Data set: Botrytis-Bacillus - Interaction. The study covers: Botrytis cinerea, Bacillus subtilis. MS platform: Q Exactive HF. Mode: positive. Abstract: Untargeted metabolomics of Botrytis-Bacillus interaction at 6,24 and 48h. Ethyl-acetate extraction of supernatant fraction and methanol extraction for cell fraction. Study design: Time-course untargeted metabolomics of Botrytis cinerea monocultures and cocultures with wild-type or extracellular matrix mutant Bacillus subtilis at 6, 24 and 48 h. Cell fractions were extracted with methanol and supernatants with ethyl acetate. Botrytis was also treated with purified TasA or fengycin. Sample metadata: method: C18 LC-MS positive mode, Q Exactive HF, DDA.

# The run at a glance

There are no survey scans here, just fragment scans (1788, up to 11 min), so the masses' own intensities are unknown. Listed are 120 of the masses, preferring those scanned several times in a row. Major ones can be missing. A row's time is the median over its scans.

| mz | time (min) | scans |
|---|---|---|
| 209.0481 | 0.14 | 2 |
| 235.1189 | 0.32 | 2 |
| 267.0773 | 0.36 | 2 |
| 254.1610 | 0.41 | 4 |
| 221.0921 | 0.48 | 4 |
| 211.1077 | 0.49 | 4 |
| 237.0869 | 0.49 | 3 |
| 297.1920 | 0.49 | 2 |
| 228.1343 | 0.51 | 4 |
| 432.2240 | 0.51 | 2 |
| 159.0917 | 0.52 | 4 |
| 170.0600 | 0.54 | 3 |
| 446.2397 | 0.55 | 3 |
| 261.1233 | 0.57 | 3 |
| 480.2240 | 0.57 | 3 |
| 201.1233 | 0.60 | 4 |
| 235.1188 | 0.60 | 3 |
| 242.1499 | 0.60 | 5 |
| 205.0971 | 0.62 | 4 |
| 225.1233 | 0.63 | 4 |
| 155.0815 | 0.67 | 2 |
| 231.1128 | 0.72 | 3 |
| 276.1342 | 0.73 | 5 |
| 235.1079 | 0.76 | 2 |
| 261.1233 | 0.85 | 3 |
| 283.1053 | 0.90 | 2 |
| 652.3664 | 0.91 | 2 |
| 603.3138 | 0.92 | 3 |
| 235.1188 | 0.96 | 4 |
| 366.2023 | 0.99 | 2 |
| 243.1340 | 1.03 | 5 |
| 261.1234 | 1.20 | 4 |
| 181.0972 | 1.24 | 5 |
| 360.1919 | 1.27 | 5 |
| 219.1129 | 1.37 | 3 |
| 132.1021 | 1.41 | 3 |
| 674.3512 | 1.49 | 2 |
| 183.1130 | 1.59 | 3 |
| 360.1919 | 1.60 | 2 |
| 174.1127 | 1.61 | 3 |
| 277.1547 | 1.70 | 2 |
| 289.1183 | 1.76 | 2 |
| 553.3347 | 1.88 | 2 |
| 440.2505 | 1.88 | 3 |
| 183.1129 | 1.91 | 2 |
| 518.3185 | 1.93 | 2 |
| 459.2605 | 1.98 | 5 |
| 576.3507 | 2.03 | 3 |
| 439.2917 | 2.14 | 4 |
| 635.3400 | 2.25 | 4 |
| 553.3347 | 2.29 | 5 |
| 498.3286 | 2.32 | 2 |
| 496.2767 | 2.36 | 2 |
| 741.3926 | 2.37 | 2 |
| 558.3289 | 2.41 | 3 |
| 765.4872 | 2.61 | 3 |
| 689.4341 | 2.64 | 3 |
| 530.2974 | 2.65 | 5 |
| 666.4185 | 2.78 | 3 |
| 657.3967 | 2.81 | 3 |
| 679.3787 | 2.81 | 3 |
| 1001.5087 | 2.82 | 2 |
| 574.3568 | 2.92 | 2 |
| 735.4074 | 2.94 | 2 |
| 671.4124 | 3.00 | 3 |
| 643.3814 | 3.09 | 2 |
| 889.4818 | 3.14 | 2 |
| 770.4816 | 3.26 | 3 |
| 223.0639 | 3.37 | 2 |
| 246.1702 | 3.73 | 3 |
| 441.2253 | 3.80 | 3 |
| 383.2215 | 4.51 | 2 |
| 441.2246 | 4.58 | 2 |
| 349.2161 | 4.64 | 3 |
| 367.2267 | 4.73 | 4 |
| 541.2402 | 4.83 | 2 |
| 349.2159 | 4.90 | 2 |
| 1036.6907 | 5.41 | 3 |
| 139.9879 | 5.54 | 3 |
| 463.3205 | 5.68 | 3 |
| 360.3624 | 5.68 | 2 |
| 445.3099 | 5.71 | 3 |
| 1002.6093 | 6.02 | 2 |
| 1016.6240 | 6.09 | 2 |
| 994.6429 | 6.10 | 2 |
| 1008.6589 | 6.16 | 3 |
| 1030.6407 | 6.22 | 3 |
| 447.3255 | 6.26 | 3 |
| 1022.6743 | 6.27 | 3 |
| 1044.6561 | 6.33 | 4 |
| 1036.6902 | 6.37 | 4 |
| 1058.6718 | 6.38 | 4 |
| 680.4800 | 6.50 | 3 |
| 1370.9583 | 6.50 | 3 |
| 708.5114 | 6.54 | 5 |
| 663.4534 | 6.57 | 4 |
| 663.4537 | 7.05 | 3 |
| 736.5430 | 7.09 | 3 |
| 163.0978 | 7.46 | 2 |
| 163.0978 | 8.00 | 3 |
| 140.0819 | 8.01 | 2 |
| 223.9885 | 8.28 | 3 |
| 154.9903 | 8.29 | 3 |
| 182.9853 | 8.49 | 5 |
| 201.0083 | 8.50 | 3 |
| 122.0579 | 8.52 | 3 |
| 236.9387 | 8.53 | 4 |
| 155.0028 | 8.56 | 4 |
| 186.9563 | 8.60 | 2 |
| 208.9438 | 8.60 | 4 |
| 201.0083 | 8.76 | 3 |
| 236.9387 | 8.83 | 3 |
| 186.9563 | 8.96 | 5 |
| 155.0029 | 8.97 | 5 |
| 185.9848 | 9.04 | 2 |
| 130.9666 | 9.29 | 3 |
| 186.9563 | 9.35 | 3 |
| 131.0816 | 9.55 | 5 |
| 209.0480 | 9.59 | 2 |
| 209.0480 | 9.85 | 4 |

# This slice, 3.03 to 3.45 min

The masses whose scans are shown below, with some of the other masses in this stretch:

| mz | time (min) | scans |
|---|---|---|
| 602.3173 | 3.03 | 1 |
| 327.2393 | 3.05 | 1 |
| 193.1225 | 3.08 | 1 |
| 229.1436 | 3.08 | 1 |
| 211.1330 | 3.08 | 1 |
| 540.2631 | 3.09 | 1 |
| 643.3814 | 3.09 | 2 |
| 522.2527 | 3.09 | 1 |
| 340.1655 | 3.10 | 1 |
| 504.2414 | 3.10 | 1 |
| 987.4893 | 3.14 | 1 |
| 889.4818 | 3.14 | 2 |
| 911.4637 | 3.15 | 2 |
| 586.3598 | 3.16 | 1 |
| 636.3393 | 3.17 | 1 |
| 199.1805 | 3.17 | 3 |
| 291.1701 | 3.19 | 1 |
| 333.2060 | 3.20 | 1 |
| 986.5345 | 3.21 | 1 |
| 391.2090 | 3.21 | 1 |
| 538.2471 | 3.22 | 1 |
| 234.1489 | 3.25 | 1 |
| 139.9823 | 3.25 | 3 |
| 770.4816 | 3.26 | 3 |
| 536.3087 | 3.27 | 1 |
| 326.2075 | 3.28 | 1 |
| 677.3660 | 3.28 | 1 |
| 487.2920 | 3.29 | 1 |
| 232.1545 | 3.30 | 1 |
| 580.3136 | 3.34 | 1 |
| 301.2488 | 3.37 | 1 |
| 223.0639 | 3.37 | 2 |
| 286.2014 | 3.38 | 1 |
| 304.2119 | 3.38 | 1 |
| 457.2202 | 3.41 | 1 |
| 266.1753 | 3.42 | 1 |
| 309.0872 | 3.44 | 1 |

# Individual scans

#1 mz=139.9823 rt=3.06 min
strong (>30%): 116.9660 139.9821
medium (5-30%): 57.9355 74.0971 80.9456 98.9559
Reads as inorganic or metal-containing ion. Confidence 0.65.

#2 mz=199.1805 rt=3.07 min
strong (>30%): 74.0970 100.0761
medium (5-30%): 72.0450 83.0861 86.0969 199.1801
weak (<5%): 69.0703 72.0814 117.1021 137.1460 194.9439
Ion C11H23N2O+, likely [M+H]+ of C11H22N2O; structure open. Confidence 0.95.
Chance of each structure for C11H22N2O [M+H]+:
3-cyclohexyl-1,1-diethylurea, CCN(CC)C(=O)NC1CCCCC1, p=20%
not listed, p=80%
Fragment ions:
199.1801 = C11H23N2O+ precursor
100.0761 = C5H10NO+ (C6H13N lost)
86.0969 = C5H12N+
83.0861 = C6H11+
74.0970 = C4H12N+
72.0450 = C3H6NO+

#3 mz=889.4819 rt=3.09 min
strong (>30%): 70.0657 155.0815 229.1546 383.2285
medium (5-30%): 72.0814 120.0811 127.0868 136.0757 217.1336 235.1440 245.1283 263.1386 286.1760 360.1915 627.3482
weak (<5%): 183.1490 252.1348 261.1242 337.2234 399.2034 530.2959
[M+H]+ of C46H64N8O10; a weak lead is CCC(C)C(NC(=O)C1CCCN1C(=O)CNC(=O)C1CCCN1C(=O)C(Cc1ccccc1)NC(=O)C1CCCN1C(=O)C(Cc1ccc(O)cc1)NC(=O)C(N)C(C)C)C(=O)O or something close to it. Confidence 0.52. Class: Carboxylic acids and derivatives.
Chance of each structure for C46H64N8O10 [M+H]+:
CCC(C)C(NC(=O)C1CCCN1C(=O)CNC(=O)C1CCCN1C(=O)C(Cc1ccccc1)NC(=O)C1CCCN1C(=O)C(Cc1ccc(O)cc1)NC(=O)C(N)C(C)C)C(=O)O, p=23%
CCC(C)C(NC(=O)C1CCCN1C(=O)CNC(=O)C1CCCN1C(=O)C(Cc1ccccc1)NC(=O)C1CCCN1C(=O)C(NC(=O)C(N)Cc1ccc(O)cc1)C(C)C)C(=O)O (in silico), p=3%
not listed, p=74%
Fragment ions:
360.1915 = C19H26N3O4+
286.1760 = C13H24N3O4+
263.1386 = C14H19N2O3+
245.1283 = C14H17N2O2+
235.1440 = C13H19N2O2+
229.1546 = C11H21N2O3+
217.1336 = C13H17N2O+
183.1490 = C10H19N2O+
155.0815 = C7H11N2O2+
136.0757 = C8H10NO+
127.0868 = C6H11N2O+
120.0811 = C8H10N+
72.0814 = C4H10N+
70.0657 = C4H8N+

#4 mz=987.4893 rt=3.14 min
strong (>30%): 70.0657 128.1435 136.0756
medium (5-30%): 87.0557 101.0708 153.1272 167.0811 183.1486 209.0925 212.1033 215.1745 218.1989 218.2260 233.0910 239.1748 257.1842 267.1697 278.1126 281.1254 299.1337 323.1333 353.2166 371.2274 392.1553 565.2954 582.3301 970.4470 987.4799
Small ions: 153.1272 C10H17O+, 136.0756 C8H10NO+, 128.1435 C8H18N+, 101.0708 C4H9N2O+, 87.0557 C3H7N2O+, 70.0657 C4H8N+. Commonly read as 136.0756 (tyrosine immonium), 70.0657 (proline immonium), though other structures fit. No confident formula. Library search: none. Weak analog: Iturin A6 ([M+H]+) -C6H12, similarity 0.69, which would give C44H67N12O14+.

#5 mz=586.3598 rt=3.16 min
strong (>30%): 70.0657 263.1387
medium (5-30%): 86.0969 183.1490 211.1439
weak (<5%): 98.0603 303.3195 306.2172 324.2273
The ion is C31H48N5O6+. Confidence 1.00.
Fragment ions:
263.1387 = C14H19N2O3+
211.1439 = C11H19N2O2+
183.1490 = C10H19N2O+
86.0969 = C5H12N+
70.0657 = C4H8N+

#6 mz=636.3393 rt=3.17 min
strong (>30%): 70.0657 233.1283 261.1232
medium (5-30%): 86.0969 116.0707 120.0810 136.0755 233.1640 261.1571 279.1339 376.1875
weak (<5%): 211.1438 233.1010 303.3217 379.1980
Ion C34H46N5O7+, likely [M+H]+ of C34H45N5O7; structure open. Confidence 1.00.
Chance of each structure for C34H45N5O7 [M+H]+:
CCC(C)C(NC(=O)C(N)Cc1ccccc1)C(=O)N1CCCC1C(=O)NC(Cc1ccc(O)cc1)C(=O)N1CCCC1C(=O)O (in silico), p=7%
CC(C)CC(NC(=O)C(N)Cc1ccccc1)C(=O)N1CCCC1C(=O)NC(Cc1ccc(O)cc1)C(=O)N1CCCC1C(=O)O (in silico), p=3%
not listed, p=90%
Fragment ions:
376.1875 = C19H26N3O5+
279.1339 = C14H19N2O4+
261.1571 = C10H21N4O4+
261.1232 = C14H17N2O3+
233.1283 = C13H17N2O2+
136.0755 = C8H10NO+
120.0810 = C8H10N+
116.0707 = C5H10NO2+
86.0969 = C5H12N+
70.0657 = C4H8N+

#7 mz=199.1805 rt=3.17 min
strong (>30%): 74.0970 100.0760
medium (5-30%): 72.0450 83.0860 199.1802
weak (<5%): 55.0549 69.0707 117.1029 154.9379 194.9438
Ion C11H23N2O+, likely [M+H]+ of C11H22N2O; structure open. Confidence 0.96. Class: Organic carbonic acids and derivatives.
Chance of each structure for C11H22N2O [M+H]+:
3-cyclohexyl-1,1-diethylurea, CCN(CC)C(=O)NC1CCCCC1, p=20%
not listed, p=80%
Fragment ions:
199.1802 = C11H23N2O+ precursor
100.0760 = C5H10NO+ (C6H13N lost)
83.0860 = C6H11+
74.0970 = C4H12N+
72.0450 = C3H6NO+

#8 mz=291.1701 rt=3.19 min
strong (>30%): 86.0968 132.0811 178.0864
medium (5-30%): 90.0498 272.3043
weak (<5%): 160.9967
Ion C16H23N2O3+, likely [M+H]+ of C16H22N2O3; structure open. Confidence 0.98. Class: Carboxylic acids and derivatives.
Chance of each structure for C16H22N2O3 [M+H]+:
CCC(C)C(N)C(=O)N1Cc2ccccc2CC1C(=O)O, p=17%
CC(C)CC(N)C(=O)N1Cc2ccccc2CC1C(=O)O, p=12%
not listed, p=71%
Fragment ions:
178.0864 = C10H12NO2+
132.0811 = C9H10N+
86.0968 = C5H12N+

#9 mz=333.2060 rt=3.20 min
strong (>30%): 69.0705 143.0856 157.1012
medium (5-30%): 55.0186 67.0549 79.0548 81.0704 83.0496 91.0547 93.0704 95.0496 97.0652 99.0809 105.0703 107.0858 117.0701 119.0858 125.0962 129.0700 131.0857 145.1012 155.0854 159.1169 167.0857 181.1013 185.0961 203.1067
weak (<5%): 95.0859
The ion is C20H29O4+. Confidence 1.00.
Fragment ions:
203.1067 = C13H15O2+
185.0961 = C13H13O+
181.1013 = C14H13+
167.0857 = C13H11+
159.1169 = C12H15+
157.1012 = C12H13+
155.0854 = C12H11+
145.1012 = C11H13+
143.0856 = C11H11+
131.0857 = C10H11+
129.0700 = C10H9+
125.0962 = C8H13O+
119.0858 = C9H11+
117.0701 = C9H9+
107.0858 = C8H11+
105.0703 = C8H9+
99.0809 = C6H11O+
97.0652 = C6H9O+
95.0859 = C7H11+
95.0496 = C6H7O+
93.0704 = C7H9+
91.0547 = C7H7+
83.0496 = C5H7O+
81.0704 = C6H9+
79.0548 = C6H7+
69.0705 = C5H9+
67.0549 = C5H7+
55.0186 = C3H3O+

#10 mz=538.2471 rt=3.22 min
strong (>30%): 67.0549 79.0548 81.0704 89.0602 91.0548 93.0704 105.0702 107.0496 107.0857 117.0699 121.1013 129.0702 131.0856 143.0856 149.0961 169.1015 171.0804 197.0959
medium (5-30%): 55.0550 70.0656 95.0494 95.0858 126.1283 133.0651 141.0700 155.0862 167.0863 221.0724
Formula candidates: C27H40NO8S+ 0.81. If C27H40NO8S+: peaks explained: 197.0959 C14H13O+, 171.0804 C12H11O+, 169.1015 C13H13+, 167.0863 C13H11+, 155.0862 C12H11+, 149.0961 C10H13O+, 143.0856 C11H11+, 141.0700 C11H9+, 133.0651 C9H9O+, 131.0856 C10H11+, 129.0702 C10H9+, 126.1283 C8H16N+, 121.1013 C9H13+, 117.0699 C9H9+, 107.0857 C8H11+, 107.0496 C7H7O+, 105.0702 C8H9+, 95.0858 C7H11+, 95.0494 C6H7O+, 93.0704 C7H9+, 91.0548 C7H7+, 81.0704 C6H9+, 79.0548 C6H7+, 70.0656 C4H8N+, 67.0549 C5H7+, 55.0550 C4H7+. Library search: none.

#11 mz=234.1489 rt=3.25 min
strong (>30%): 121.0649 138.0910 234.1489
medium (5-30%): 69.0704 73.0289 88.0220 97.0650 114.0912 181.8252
The ion is C14H20NO2+. Confidence 1.00. Class: Phenols.
Fragment ions:
234.1489 = C14H20NO2+ precursor
138.0910 = C8H12NO+ (C6H8O lost)
121.0649 = C8H9O+
114.0912 = C6H12NO+
97.0650 = C6H9O+
73.0289 = C3H5O2+
69.0704 = C5H9+

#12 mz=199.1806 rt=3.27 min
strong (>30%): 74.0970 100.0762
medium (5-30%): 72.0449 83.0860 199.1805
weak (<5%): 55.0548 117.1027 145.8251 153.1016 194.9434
Ion C11H23N2O+, likely [M+H]+ of C11H22N2O; structure open. Confidence 0.96. Class: Organic carbonic acids and derivatives.
Chance of each structure for C11H22N2O [M+H]+:
3-cyclohexyl-1,1-diethylurea, CCN(CC)C(=O)NC1CCCCC1, p=20%
not listed, p=80%
Fragment ions:
199.1805 = C11H23N2O+ precursor
100.0762 = C5H10NO+ (C6H13N lost)
83.0860 = C6H11+
74.0970 = C4H12N+
72.0449 = C3H6NO+

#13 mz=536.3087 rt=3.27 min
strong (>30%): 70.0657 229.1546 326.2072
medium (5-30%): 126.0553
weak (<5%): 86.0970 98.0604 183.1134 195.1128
Ion C26H42N5O7+, likely [M+H]+ of C26H41N5O7; structure open. Confidence 1.00. Class: Polypeptides.
Chance of each structure for C26H41N5O7 [M+H]+:
CC(C)CC(NC(=O)C1CCCN1C(=O)C1CCCN1C(=O)C(NC(=O)C1CCC(=O)N1)C(C)C)C(=O)O (in silico), p=8%
CCC(C)C(NC(=O)C1CCCN1C(=O)C1CCCN1C(=O)C(NC(=O)C1CCC(=O)N1)C(C)C)C(=O)O (in silico), p=5%
not listed, p=87%
Fragment ions:
326.2072 = C16H28N3O4+
229.1546 = C11H21N2O3+
126.0553 = C6H8NO2+
70.0657 = C4H8N+

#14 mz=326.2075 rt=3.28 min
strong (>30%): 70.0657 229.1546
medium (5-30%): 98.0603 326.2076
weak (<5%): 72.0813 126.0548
[M+H]+ of C16H27N3O4; a weak lead is Pro-Pro-Ile, CCC(C)C(NC(=O)C1CCCN1C(=O)C1CCCN1)C(=O)O or something close to it. Confidence 0.52. Class: Polypeptides.
Chance of each structure for C16H27N3O4 [M+H]+:
Pro-Pro-Ile, CCC(C)C(NC(=O)C1CCCN1C(=O)C1CCCN1)C(=O)O, p=10%
Pro-Pro-Leu, CC(C)CC(NC(=O)C1CCCN1C(=O)C1CCCN1)C(=O)O, p=8%
not listed, p=82%
Fragment ions:
326.2076 = C16H28N3O4+ precursor
229.1546 = C11H21N2O3+ (C5H7NO lost)
98.0603 = C5H8NO+
70.0657 = C4H8N+

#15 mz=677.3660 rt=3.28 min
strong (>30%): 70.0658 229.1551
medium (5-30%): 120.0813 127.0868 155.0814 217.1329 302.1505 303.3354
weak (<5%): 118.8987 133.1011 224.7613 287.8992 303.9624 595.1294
Ion C36H49N6O7+, likely [M+H]+ of C36H48N6O7; structure open. Confidence 0.96.
Fragment ions:
302.1505 = C16H20N3O3+
229.1551 = C11H21N2O3+
155.0814 = C7H11N2O2+
127.0868 = C6H11N2O+
120.0813 = C8H10N+
70.0658 = C4H8N+

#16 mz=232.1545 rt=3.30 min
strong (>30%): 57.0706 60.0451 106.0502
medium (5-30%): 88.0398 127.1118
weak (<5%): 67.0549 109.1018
Neutral formula C11H21NO4 ([M+H]+); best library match Ser-C8:0, SMILES CCCCCCCC(=O)NC(CO)C(=O)O.
Fragment ions:
127.1118 = C8H15O+
109.1018 = C8H13+
106.0502 = C3H8NO3+
88.0398 = C3H6NO2+
67.0549 = C5H7+
60.0451 = C2H6NO+
57.0706 = C4H9+

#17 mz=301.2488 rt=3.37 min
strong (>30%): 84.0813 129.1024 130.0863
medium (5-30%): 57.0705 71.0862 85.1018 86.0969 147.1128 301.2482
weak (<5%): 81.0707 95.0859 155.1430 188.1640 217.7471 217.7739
[M+H]+ of Lys-C10:0 (C16H32N2O3); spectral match. CCCCCCCCCC(=O)NC(CCCCN)C(=O)O The isomer C10:0 N-Acyl Lysine (CCCCCCCCCC(=O)NCCCCC(N)C(=O)O) fits about as well.
Fragment ions:
301.2482 = C16H33N2O3+ precursor
155.1430 = C10H19O+
147.1128 = C6H15N2O2+
130.0863 = C6H12NO2+
129.1024 = C6H13N2O+
95.0859 = C7H11+
85.1018 = C6H13+
84.0813 = C5H10N+
81.0707 = C6H9+
71.0862 = C5H11+
57.0705 = C4H9+

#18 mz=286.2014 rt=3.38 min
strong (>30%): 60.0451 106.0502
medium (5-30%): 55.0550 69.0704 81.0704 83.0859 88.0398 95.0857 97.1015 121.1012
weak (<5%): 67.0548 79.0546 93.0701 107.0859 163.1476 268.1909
The ion is C15H28NO4+. Confidence 1.00.
Fragment ions:
163.1476 = C12H19+
121.1012 = C9H13+
106.0502 = C3H8NO3+
97.1015 = C7H13+
95.0857 = C7H11+
93.0701 = C7H9+
88.0398 = C3H6NO2+
83.0859 = C6H11+
81.0704 = C6H9+
69.0704 = C5H9+
60.0451 = C2H6NO+
55.0550 = C4H7+

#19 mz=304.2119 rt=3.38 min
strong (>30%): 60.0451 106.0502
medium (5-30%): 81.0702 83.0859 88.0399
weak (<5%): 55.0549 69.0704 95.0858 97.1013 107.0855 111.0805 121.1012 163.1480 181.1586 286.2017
Ion C15H30NO5+, likely [M+H]+ of C15H29NO5; structure open. Confidence 0.97.
Fragment ions:
163.1480 = C12H19+
121.1012 = C9H13+
107.0855 = C8H11+
106.0502 = C3H8NO3+
88.0399 = C3H6NO2+
83.0859 = C6H11+
81.0702 = C6H9+
60.0451 = C2H6NO+

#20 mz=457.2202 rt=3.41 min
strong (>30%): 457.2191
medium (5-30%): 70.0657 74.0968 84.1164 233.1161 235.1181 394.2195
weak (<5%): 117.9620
Small ions: 74.0968 C4H12N+, 70.0657 C4H8N+. Commonly read as 70.0657 (proline immonium), though other structures fit. No confident formula. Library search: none.

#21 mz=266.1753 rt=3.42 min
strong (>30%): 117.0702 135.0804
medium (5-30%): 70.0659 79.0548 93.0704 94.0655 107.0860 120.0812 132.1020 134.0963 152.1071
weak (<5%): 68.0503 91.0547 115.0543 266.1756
The ion is C15H24NO3+. Confidence 1.00.
Fragment ions:
266.1756 = C15H24NO3+ precursor
152.1071 = C9H14NO+
135.0804 = C9H11O+
134.0963 = C9H12N+
132.1020 = C6H14NO2+
120.0812 = C8H10N+
117.0702 = C9H9+
115.0543 = C9H7+
107.0860 = C8H11+
94.0655 = C6H8N+
93.0704 = C7H9+
91.0547 = C7H7+
79.0548 = C6H7+
70.0659 = C4H8N+

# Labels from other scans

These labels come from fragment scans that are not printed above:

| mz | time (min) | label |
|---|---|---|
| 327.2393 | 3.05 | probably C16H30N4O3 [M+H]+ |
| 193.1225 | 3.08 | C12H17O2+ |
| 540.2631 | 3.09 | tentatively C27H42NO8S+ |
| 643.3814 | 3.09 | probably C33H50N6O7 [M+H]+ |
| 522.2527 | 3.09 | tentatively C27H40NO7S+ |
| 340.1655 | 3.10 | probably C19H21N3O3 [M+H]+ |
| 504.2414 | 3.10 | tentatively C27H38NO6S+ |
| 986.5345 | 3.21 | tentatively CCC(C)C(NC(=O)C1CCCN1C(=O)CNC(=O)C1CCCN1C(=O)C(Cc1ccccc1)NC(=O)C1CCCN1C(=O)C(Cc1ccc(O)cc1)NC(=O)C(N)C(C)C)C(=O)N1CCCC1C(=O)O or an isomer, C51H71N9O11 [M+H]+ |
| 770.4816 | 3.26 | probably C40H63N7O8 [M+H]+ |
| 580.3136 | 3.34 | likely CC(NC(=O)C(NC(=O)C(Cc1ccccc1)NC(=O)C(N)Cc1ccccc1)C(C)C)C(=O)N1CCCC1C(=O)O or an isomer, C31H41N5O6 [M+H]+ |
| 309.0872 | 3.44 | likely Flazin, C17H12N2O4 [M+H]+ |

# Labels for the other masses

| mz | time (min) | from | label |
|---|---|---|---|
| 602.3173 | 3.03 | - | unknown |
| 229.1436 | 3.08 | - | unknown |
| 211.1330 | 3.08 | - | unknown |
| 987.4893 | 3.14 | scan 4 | unknown |
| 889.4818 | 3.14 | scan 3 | tentatively CCC(C)C(NC(=O)C1CCCN1C(=O)CNC(=O)C1CCCN1C(=O)C(Cc1ccccc1)NC(=O)C1CCCN1C(=O)C(Cc1ccc(O)cc1)NC(=O)C(N)C(C)C)C(=O)O or an isomer, C46H64N8O10 [M+H]+ |
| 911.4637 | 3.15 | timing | probably [M+Na]+ of the molecule that gives 889.4818 (C46H64N8O10) |
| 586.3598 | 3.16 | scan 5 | C31H48N5O6+ |
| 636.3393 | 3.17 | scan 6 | probably C34H45N5O7 [M+H]+ |
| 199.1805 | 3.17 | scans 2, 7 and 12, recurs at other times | probably C11H22N2O [M+H]+ (perhaps background, or a peak's tail) |
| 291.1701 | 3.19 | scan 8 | probably C16H22N2O3 [M+H]+ |
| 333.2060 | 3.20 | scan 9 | C20H29O4+ |
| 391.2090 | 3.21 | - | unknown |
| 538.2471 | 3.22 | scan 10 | unknown |
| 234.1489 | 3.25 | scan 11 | C14H20NO2+ |
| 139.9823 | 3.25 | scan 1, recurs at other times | probably an inorganic or metal-containing ion (perhaps background, or a peak's tail) |
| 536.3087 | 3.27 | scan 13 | probably C26H41N5O7 [M+H]+ |
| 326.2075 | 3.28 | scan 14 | tentatively Pro-Pro-Ile or an isomer, C16H27N3O4 [M+H]+ |
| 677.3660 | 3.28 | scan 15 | probably C36H48N6O7 [M+H]+ |
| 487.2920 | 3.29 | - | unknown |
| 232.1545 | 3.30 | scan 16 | putatively Ser-C8:0, C11H21NO4 [M+H]+ |
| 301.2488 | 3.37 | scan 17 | putatively Lys-C10:0 or an isomer, C16H32N2O3 [M+H]+ |
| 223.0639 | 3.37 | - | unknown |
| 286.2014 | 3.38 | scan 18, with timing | probably [M+H-H2O]+ of the molecule that gives 304.2119 (C15H29NO5) |
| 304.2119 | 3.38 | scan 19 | probably C15H29NO5 [M+H]+ |
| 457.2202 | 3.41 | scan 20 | unknown |
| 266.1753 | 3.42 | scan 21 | C15H24NO3+ |

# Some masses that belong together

- At 3.14 min, 2 masses probably come from one molecule, tentatively CCC(C)C(NC(=O)C1CCCN1C(=O)CNC(=O)C1CCCN1C(=O)C(Cc1ccccc1)NC(=O)C1CCCN1C(=O)C(Cc1ccc(O)cc1)NC(=O)C(N)C(C)C)C(=O)O or an isomer (C46H64N8O10): 889.4818 [M+H]+ and 911.4637 [M+Na]+.
- At 3.38 min, 2 masses probably come from one molecule, C15H29NO5: 304.2119 [M+H]+ and 286.2014 [M+H-H2O]+.